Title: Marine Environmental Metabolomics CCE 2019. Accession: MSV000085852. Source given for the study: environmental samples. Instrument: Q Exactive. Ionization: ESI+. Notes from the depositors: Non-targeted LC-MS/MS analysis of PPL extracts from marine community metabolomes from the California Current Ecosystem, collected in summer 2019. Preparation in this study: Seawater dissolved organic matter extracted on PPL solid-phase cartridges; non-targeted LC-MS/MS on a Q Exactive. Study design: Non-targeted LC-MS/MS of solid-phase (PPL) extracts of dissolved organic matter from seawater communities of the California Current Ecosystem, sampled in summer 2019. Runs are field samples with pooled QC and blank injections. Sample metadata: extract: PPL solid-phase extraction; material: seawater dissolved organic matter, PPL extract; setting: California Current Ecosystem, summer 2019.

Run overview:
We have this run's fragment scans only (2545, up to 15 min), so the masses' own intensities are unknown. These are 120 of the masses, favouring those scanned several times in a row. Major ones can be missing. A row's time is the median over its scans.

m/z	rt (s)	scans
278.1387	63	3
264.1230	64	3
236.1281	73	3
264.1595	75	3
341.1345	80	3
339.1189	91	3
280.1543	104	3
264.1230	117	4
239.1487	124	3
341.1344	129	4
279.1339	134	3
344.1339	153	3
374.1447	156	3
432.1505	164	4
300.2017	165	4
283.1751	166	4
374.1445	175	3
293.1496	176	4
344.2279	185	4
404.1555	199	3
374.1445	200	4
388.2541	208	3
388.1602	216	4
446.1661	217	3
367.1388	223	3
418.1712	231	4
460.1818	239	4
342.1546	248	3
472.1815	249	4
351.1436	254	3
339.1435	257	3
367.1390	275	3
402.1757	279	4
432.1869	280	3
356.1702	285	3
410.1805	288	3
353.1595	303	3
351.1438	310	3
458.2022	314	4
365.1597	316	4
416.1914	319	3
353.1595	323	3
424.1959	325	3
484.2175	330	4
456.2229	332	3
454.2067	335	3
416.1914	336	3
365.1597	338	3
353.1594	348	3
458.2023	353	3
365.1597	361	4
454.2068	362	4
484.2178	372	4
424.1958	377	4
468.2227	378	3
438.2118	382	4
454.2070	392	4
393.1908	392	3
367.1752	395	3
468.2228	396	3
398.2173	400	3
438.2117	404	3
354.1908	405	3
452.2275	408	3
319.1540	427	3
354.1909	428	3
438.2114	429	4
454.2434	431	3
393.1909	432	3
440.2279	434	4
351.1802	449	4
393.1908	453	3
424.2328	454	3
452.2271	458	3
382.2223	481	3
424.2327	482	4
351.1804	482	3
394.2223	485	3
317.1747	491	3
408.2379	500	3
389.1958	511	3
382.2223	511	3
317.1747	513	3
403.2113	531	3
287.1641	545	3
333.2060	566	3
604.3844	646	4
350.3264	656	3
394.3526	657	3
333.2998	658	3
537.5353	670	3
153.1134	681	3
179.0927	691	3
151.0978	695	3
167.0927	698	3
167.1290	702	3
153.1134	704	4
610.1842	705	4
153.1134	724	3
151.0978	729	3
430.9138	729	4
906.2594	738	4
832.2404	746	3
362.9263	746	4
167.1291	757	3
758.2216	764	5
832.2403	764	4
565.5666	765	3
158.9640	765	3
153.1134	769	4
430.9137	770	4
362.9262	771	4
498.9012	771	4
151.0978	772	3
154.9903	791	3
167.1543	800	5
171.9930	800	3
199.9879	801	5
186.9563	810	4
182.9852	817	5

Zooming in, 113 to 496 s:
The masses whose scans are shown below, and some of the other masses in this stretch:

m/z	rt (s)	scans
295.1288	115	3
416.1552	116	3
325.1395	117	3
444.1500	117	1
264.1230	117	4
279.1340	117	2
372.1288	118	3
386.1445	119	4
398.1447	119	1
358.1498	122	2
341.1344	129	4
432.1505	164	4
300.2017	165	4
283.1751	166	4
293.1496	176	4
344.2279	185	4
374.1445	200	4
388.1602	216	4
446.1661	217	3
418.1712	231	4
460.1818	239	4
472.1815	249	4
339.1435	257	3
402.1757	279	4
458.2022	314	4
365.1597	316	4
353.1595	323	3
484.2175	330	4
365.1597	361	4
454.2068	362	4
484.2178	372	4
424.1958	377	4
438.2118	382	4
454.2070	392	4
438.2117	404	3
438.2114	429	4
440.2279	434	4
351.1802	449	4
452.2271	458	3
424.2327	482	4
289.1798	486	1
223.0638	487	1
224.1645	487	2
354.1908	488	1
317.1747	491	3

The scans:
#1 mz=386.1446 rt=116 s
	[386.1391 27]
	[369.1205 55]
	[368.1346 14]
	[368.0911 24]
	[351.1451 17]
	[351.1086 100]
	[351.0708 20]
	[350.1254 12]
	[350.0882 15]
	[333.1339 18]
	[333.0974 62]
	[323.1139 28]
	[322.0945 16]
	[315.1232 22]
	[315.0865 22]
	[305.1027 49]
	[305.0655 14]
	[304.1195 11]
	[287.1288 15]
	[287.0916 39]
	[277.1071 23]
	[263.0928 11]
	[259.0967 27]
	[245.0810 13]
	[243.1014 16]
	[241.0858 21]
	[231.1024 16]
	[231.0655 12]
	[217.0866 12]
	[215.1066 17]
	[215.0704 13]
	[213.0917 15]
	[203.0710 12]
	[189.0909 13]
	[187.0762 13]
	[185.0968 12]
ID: Likely formula C17H20O9 ([M+NH4]+, ion C17H24NO9+). Estimated probability 0.95.

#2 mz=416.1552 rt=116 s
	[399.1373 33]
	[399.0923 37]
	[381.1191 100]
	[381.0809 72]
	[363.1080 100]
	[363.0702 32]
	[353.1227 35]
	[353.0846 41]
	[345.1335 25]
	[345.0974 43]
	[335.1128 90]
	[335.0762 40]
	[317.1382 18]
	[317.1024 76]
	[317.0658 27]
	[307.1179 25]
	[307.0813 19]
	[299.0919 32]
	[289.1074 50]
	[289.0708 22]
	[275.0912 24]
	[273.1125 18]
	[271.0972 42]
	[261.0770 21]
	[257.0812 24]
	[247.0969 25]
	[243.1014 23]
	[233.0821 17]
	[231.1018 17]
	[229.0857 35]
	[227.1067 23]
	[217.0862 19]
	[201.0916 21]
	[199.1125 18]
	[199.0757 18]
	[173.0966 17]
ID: Likely formula C18H22O10 ([M+NH4]+, ion C18H26NO10+). Estimated probability 0.97.

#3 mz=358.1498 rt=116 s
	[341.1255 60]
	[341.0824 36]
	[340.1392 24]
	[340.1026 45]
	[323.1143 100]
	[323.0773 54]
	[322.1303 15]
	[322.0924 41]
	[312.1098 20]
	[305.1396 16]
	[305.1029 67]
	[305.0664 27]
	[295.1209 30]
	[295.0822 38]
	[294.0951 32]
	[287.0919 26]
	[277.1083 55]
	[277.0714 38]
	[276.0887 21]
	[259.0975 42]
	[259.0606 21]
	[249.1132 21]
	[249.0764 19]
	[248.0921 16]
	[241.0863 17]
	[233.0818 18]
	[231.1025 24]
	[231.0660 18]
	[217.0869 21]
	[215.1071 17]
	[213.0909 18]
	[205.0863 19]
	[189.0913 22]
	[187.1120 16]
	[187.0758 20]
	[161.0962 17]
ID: The ion is C16H24NO8+. Estimated probability 1.00.

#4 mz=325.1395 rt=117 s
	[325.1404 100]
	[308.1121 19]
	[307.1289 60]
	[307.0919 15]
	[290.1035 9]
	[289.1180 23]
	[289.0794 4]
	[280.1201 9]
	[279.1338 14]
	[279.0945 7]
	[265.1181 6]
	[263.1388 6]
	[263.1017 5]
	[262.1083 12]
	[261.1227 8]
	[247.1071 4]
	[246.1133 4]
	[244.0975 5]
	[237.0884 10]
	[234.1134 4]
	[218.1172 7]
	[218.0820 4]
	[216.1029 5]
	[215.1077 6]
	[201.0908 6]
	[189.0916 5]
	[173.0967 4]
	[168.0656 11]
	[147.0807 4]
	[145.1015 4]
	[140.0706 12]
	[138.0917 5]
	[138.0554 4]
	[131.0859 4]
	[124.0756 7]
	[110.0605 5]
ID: The ion is C15H21N2O6+. Estimated probability 0.99.

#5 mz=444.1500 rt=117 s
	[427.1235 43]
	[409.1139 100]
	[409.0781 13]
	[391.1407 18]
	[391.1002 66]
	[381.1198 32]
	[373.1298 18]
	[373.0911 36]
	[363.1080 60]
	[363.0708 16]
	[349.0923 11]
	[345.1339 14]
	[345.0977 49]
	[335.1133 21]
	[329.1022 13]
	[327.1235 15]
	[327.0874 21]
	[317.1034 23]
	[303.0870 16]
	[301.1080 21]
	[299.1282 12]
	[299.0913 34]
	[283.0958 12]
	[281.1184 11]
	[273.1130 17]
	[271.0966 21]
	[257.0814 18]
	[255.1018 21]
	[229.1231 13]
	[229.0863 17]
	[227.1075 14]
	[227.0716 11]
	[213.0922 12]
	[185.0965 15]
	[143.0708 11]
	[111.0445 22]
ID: Likely formula C19H22O11 ([M+NH4]+, ion C19H26NO11+). Estimated probability 0.97.

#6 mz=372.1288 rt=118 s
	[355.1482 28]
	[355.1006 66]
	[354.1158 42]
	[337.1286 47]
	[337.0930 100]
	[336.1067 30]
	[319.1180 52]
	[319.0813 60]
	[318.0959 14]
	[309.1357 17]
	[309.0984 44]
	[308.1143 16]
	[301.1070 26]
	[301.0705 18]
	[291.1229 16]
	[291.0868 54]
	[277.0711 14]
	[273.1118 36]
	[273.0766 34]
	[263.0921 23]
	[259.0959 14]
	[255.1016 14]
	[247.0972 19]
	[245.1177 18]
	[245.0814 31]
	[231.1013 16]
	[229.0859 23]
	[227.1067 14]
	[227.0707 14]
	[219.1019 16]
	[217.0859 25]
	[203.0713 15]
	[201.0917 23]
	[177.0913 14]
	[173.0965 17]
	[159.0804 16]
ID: The ion is C16H22NO9+. Estimated probability 1.00.

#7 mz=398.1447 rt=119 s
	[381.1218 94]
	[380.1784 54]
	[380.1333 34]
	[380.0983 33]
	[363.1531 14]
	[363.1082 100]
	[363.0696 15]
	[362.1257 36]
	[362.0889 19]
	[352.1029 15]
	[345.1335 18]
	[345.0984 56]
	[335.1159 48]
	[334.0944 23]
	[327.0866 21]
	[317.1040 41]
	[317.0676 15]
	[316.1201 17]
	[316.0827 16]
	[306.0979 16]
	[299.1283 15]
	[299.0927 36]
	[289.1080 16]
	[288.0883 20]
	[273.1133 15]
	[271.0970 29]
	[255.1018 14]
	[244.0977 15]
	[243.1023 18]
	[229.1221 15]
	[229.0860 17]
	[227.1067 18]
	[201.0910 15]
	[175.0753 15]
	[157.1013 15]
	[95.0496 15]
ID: The ion is C18H24NO9+. Estimated probability 0.98.

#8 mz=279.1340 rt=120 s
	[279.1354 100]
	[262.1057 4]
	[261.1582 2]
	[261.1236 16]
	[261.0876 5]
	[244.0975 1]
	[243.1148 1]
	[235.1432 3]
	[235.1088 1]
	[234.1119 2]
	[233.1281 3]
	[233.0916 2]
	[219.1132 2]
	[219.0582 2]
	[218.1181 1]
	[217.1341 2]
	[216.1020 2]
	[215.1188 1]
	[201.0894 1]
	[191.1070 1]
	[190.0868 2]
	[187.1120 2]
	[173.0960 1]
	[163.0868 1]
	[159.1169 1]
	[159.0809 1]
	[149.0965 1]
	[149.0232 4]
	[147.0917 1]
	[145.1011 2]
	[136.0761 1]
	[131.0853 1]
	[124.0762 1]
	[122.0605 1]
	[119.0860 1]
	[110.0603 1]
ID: The ion is C14H19N2O4+. Estimated probability 0.94.

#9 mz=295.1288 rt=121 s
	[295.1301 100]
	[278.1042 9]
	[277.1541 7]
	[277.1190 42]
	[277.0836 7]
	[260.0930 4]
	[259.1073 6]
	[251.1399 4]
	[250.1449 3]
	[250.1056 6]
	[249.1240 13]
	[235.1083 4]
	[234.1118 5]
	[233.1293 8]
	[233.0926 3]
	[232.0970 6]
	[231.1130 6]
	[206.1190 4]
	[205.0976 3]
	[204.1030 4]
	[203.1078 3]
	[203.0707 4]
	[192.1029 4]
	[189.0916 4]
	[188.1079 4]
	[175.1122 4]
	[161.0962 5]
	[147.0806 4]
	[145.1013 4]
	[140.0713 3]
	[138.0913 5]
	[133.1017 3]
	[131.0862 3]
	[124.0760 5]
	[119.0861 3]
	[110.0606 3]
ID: The ion is C14H19N2O5+. Estimated probability 1.00.

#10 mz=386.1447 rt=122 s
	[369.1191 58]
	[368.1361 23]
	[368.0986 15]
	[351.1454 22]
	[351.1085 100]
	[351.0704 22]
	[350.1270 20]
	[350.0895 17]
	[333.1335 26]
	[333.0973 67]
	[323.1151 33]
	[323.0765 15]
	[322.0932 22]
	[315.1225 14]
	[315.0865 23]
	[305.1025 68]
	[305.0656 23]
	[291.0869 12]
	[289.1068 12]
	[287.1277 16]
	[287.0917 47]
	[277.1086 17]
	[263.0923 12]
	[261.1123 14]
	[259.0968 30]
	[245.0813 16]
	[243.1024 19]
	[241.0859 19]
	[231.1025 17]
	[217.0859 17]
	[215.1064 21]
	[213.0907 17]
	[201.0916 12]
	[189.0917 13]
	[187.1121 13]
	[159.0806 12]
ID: The ion is C17H24NO9+. Estimated probability 1.00.

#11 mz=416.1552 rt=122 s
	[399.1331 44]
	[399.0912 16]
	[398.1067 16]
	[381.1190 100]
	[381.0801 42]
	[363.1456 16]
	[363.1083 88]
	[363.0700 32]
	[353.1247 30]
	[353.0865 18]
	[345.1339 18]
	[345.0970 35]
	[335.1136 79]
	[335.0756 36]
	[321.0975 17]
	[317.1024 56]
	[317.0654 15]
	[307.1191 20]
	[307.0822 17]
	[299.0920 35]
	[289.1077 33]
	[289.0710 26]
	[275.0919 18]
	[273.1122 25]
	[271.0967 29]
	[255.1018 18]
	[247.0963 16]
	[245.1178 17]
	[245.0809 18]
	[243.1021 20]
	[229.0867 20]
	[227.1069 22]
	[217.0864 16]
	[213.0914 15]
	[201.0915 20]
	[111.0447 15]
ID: Likely formula C18H22O10 ([M+NH4]+, ion C18H26NO10+). Estimated probability 0.98.

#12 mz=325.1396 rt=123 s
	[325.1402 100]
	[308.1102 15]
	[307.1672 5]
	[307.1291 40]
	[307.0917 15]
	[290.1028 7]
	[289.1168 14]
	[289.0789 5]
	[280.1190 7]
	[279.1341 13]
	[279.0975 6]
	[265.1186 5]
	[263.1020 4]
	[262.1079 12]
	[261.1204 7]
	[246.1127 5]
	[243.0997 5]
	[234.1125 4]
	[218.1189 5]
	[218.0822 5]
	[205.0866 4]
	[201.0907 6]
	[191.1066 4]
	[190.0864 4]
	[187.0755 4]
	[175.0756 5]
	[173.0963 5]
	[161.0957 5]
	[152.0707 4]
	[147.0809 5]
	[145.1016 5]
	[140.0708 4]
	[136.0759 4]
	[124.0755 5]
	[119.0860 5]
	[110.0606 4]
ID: The ion is C15H21N2O6+. Estimated probability 0.99.

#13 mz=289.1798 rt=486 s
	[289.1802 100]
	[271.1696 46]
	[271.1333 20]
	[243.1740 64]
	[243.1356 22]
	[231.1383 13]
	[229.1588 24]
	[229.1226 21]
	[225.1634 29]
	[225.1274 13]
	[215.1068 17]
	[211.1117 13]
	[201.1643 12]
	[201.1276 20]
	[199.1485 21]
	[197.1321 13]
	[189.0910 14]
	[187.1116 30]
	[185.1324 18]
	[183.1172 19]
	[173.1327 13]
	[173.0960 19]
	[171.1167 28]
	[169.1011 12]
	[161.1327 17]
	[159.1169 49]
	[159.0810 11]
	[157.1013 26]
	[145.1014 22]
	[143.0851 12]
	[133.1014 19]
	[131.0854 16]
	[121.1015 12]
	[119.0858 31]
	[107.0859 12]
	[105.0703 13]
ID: Neutral losses: H2O to 271.1696, CH2O2 to 243.1740, C2H4O2 to 229.1588, CH2O2 + H2O to 225.1634. The ion is C18H25O3+. Estimated probability 0.99.

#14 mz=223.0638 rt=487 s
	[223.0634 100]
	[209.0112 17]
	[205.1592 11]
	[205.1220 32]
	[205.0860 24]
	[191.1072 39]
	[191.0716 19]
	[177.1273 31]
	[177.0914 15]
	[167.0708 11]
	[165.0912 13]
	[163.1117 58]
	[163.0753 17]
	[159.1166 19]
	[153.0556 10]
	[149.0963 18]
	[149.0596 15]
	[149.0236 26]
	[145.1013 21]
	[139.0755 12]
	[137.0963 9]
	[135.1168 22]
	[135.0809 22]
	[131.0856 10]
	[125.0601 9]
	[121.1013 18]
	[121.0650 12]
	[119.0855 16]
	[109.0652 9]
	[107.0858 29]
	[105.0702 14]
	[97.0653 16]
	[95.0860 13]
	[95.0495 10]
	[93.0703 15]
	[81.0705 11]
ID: By mass alone: 135.0809 C9H11O+, 119.0855 C9H11+, 107.0858 C8H11+, 97.0653 C6H9O+, 93.0703 C7H9+. No formula scored well. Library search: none.

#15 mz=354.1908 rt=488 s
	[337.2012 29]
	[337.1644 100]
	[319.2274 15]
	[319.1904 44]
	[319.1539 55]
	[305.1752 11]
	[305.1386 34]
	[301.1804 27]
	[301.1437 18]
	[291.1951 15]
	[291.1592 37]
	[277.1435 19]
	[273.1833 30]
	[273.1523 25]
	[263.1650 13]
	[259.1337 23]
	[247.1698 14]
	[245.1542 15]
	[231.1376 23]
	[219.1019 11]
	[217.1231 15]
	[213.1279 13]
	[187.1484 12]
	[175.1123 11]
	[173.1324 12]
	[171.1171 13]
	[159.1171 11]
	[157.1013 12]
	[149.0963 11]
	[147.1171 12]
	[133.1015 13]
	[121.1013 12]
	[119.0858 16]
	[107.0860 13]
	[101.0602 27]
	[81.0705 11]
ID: Neutral losses: NH3 to 337.1644, H2O + NH3 to 319.1539. Likely formula C18H24O6 ([M+NH4]+, ion C18H28NO6+). Estimated probability 0.96.

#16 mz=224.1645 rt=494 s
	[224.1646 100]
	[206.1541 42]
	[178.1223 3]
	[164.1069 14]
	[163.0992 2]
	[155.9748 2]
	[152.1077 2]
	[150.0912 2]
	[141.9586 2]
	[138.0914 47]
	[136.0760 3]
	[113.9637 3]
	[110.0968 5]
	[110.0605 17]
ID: The ion is C13H22NO2+. Estimated probability 1.00.

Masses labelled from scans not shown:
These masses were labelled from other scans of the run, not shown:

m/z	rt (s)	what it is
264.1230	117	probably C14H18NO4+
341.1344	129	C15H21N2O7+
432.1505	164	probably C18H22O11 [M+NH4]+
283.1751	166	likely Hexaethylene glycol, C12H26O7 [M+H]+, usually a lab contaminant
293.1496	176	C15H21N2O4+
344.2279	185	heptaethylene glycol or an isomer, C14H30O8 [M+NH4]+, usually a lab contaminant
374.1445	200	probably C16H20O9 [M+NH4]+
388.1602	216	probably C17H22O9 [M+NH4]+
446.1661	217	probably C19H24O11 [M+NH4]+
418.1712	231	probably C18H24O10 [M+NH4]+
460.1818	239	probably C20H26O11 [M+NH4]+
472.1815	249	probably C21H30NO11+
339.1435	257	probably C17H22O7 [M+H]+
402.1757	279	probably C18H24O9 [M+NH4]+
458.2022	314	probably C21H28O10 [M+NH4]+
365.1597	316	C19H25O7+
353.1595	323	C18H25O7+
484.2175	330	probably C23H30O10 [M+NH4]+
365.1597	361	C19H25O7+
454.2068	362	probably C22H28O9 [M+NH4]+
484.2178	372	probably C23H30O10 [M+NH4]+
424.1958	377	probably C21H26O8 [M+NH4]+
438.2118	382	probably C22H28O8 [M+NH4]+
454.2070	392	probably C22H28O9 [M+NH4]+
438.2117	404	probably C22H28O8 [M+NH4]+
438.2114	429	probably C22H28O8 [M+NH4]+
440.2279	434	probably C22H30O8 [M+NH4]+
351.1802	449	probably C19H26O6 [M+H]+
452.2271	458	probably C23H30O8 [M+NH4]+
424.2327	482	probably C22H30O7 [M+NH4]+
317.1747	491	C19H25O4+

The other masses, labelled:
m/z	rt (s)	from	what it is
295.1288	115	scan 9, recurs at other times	C14H19N2O5+ (perhaps background, or a peak's tail)
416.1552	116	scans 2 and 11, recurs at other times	probably C18H22O10 [M+NH4]+ (perhaps background, or a peak's tail)
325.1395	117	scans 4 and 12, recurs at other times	C15H21N2O6+ (perhaps background, or a peak's tail)
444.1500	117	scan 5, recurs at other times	probably C19H22O11 [M+NH4]+ (perhaps background, or a peak's tail)
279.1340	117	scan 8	C14H19N2O4+
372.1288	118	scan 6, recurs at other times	C16H22NO9+ (perhaps background, or a peak's tail)
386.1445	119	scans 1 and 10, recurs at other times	probably C17H20O9 [M+NH4]+ (perhaps background, or a peak's tail)
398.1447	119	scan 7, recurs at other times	C18H24NO9+ (perhaps background, or a peak's tail)
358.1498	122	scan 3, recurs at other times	C16H24NO8+ (perhaps background, or a peak's tail)
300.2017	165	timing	probably [M+NH4]+ of the molecule that gives 283.1751 (likely Hexaethylene glycol), usually a lab contaminant
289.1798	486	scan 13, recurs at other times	C18H25O3+ (perhaps background, or a peak's tail)
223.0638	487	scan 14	unlabelled
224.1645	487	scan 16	C13H22NO2+
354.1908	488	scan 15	probably C18H24O6 [M+NH4]+

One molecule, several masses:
- At 166 s, 2 masses probably come from one molecule, likely Hexaethylene glycol (C12H26O7), usually a lab contaminant: 283.1751 [M+H]+ and 300.2017 [M+NH4]+.